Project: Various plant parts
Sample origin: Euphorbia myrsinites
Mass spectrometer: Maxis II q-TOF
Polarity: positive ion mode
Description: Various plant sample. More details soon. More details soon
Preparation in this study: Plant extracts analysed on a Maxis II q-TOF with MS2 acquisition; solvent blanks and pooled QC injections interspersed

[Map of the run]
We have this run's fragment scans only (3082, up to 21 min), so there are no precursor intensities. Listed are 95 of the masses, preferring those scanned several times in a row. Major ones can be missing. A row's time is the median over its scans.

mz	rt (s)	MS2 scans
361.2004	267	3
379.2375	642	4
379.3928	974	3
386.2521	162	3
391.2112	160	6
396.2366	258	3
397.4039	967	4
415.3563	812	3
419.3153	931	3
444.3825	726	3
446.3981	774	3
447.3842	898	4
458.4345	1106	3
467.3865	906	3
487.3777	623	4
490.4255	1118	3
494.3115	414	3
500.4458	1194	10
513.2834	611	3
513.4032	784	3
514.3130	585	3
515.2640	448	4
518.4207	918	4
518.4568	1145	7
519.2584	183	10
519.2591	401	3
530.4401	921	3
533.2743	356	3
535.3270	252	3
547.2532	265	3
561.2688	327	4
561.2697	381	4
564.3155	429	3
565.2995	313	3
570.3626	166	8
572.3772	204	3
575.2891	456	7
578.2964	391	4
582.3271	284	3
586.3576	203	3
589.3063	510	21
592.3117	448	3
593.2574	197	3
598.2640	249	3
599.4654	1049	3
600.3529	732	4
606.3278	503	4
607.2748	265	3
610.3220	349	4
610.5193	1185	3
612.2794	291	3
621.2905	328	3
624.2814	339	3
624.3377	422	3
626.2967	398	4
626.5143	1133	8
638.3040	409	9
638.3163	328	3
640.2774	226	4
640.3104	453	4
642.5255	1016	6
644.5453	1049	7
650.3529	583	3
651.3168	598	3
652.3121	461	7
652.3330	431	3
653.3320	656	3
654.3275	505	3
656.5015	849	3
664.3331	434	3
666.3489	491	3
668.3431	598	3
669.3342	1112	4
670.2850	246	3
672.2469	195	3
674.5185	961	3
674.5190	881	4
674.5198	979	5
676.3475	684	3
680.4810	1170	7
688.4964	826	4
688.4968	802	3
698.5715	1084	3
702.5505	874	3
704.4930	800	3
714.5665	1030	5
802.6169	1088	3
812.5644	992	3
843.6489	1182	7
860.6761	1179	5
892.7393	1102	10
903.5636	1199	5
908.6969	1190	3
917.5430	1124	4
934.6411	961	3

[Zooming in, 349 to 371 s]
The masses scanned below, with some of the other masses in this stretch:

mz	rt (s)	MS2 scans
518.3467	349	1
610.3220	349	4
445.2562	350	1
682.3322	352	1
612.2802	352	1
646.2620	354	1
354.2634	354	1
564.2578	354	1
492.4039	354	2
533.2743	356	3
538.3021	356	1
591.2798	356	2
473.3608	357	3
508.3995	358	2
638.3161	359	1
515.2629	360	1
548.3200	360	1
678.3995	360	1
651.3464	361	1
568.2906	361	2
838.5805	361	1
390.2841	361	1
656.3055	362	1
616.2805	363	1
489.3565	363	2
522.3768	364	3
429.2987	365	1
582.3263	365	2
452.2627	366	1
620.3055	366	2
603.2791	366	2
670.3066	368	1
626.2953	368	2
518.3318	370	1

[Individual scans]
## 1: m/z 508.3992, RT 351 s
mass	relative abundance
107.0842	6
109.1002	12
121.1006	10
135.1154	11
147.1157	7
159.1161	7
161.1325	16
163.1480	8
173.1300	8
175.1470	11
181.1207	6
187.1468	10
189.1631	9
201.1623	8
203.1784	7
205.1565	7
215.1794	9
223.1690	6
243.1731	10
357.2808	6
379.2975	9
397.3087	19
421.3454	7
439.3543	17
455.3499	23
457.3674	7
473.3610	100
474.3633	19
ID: Ion C30H54NO5+, likely [M+NH4]+ of C30H50O5; structure open.

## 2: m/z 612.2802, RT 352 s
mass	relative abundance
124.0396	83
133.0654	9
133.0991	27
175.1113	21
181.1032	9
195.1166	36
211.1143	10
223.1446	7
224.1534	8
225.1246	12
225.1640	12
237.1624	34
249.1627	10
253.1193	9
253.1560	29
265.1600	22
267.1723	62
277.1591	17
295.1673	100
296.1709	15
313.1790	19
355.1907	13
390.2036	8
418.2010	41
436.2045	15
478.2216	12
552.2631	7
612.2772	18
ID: Best ion formula, uncertain: C33H42NO10+.

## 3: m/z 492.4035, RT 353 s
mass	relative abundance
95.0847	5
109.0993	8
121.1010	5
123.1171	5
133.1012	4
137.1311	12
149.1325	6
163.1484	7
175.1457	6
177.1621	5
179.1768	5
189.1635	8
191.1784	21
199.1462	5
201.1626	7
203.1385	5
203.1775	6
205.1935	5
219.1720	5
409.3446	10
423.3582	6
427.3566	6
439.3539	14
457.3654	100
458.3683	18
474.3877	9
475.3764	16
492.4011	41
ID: Composition C30H54NO4+; not identified further.

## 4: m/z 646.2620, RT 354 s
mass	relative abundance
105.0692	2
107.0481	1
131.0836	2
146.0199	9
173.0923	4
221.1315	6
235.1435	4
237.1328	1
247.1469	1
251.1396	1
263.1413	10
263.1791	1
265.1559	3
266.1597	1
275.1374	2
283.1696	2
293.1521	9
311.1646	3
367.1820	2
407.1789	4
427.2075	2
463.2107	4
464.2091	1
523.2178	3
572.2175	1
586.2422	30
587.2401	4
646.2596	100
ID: Mass differences fit C2H4O2 to 586.2422. Ion C34H41NNaO10+, likely [M+Na]+ of C34H41NO10; structure open. This ion alone may not settle the call.

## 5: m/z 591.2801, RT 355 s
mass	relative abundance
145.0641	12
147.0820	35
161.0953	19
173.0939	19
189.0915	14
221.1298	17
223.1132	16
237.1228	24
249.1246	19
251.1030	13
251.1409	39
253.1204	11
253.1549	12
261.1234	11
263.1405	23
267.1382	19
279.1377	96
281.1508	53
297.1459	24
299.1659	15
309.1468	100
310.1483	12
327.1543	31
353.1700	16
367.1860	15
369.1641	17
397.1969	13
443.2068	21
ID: Ion C31H43O11+, likely [M+H]+ of C31H42O11; structure open.

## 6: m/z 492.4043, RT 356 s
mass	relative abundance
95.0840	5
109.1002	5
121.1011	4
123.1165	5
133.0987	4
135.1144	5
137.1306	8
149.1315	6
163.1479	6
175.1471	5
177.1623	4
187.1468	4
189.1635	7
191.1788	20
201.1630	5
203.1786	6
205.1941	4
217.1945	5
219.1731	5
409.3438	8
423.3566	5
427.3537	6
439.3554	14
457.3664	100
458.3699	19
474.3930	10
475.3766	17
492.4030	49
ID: Composition C30H54NO4+; not identified further.

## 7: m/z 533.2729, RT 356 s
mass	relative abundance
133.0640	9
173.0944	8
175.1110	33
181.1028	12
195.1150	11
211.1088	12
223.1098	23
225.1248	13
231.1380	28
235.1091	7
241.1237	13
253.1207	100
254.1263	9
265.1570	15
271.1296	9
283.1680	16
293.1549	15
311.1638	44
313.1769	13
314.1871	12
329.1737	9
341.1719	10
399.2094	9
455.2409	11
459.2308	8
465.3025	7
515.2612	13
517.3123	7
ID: Mass differences fit H2O to 515.2612. Ion C29H41O9+, likely [M+H]+ of C29H40O9; structure open.

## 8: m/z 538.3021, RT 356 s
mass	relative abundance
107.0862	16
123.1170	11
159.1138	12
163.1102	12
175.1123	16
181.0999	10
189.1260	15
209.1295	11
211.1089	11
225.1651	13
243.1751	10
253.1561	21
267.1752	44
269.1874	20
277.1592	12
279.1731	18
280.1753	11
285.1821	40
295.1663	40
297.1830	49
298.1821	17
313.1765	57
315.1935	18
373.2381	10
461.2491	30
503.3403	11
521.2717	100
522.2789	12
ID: Best ion formula, uncertain: C28H44NO9+.

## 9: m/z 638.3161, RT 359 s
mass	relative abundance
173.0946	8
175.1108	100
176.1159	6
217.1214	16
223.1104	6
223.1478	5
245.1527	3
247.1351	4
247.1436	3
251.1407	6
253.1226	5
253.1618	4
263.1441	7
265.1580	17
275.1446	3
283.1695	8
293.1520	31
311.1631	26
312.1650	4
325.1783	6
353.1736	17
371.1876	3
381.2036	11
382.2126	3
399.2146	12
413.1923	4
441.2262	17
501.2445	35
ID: Ion C32H48NO12+, likely [M+NH4]+ of C32H44O12; structure open.

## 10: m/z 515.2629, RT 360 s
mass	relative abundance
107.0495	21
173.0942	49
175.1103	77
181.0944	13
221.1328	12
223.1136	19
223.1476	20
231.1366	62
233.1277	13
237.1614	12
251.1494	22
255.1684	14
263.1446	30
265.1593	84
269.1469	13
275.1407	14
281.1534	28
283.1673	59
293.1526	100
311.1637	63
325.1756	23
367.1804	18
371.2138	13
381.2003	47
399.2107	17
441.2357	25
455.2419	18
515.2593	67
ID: Appears at about the same time as scan 7, and the two masses fit one molecule, C29H40O9, as [M+H]+ there and [M+H-H2O]+ here. So this ion is probably C29H39O8+.

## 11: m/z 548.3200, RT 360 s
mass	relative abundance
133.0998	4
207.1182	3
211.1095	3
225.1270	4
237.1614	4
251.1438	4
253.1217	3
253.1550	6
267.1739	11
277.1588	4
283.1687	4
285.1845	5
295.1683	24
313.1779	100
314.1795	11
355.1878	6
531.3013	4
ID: Best ion formula, uncertain: C30H46NO8+.

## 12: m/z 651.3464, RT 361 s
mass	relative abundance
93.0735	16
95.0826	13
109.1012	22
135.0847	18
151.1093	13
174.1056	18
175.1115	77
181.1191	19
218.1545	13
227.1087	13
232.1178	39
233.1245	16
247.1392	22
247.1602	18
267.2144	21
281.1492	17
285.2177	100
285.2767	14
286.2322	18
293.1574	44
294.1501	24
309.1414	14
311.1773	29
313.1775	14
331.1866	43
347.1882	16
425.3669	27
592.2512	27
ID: Composition C33H51N2O11+; not identified further. This ion alone may not settle the call.

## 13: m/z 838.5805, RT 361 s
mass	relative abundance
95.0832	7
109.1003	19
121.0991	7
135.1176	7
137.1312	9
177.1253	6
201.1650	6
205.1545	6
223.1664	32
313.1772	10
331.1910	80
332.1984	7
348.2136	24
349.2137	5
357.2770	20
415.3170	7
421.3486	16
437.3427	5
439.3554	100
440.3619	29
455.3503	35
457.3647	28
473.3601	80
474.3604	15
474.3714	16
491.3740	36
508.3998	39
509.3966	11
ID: By mass alone: 137.1312 C10H17+, 109.1003 C8H13+. No formula scored well. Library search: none.

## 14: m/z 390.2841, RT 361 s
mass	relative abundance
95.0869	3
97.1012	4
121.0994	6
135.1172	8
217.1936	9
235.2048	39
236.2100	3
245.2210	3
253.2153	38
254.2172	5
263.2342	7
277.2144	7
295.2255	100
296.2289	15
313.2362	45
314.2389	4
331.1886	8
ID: Best ion formula, uncertain: C20H40NO6+.

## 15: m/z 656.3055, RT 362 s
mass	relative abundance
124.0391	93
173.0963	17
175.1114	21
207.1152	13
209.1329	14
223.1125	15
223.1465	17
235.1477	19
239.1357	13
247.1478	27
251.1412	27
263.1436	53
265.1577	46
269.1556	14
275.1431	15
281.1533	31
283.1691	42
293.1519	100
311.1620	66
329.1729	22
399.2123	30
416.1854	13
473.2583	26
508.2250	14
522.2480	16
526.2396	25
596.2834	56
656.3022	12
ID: Mass differences fit C2H4O2 to 596.2834. Best ion formula, uncertain: C35H46NO11+.

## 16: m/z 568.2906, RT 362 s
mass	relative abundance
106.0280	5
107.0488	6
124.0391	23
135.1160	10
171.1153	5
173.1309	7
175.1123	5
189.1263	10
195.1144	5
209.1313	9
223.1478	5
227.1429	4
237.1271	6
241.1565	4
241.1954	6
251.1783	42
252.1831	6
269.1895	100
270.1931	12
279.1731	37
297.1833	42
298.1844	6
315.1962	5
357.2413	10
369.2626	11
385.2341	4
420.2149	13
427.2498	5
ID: By mass alone: 173.1309 C13H17+, 135.1160 C10H15+, 124.0391 C6H6NO2+. Candidate ion formulas, none certain: C27H47NNaO8S+ 0.08. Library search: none.

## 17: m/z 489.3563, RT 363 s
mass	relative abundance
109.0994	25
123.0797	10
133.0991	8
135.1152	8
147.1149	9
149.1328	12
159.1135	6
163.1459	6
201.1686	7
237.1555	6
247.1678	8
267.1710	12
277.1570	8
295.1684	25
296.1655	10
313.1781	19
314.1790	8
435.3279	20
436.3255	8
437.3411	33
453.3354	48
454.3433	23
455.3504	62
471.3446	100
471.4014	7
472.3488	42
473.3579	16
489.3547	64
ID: Mass differences fit H2O to 471.3446, 2 H2O to 453.3354. Composition C30H49O5+; not identified further.

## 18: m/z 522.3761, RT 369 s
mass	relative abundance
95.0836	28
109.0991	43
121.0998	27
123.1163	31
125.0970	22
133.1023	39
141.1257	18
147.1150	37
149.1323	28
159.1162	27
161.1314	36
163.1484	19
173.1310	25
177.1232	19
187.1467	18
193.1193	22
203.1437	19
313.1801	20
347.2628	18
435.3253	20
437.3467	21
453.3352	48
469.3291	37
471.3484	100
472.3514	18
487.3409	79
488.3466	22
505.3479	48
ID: Mass differences fit NH3 to 505.3479. Composition C30H52NO6+; not identified further.

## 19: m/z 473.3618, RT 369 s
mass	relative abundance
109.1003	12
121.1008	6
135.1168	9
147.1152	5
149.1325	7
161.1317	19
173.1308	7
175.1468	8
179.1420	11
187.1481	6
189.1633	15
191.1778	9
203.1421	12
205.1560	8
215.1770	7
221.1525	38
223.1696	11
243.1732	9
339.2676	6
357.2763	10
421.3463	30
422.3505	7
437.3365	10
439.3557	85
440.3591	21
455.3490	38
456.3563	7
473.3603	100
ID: Mass differences fit H2O to 455.3490. Composition C30H49O4+; not identified further.

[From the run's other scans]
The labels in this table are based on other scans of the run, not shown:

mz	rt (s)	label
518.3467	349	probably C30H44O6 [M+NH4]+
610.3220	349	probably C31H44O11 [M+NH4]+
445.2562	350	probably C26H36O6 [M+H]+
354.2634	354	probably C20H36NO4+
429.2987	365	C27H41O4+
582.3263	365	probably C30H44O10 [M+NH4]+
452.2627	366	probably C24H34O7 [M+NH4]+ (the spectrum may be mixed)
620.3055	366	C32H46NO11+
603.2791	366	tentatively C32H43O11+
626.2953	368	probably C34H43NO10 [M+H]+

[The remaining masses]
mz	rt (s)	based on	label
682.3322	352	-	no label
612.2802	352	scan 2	tentatively C33H42NO10+
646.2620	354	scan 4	probably C34H41NO10 [M+Na]+
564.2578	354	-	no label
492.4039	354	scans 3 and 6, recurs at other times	C30H54NO4+ (perhaps background, or a peak's tail)
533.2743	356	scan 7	probably C29H40O9 [M+H]+
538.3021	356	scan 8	tentatively C28H44NO9+
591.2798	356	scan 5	probably C31H42O11 [M+H]+
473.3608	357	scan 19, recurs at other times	C30H49O4+ (perhaps background, or a peak's tail)
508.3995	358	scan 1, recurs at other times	probably C30H50O5 [M+NH4]+ (perhaps background, or a peak's tail)
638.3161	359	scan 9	probably C32H44O12 [M+NH4]+
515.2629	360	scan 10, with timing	probably [M+H-H2O]+ of the molecule that gives 533.2743 (C29H40O9)
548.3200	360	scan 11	tentatively C30H46NO8+
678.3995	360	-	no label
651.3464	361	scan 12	probably C33H51N2O11+
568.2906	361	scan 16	no label
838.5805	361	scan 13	no label
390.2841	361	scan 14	tentatively C20H40NO6+
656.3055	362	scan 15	tentatively C35H46NO11+
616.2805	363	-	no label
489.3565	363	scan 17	probably C30H49O5+
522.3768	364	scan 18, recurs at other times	probably C30H52NO6+ (perhaps background, or a peak's tail)
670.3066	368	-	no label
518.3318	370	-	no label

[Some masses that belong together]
- At 356 s, 2 masses probably come from one molecule, C29H40O9: 533.2743 [M+H]+ and 515.2629 [M+H-H2O]+.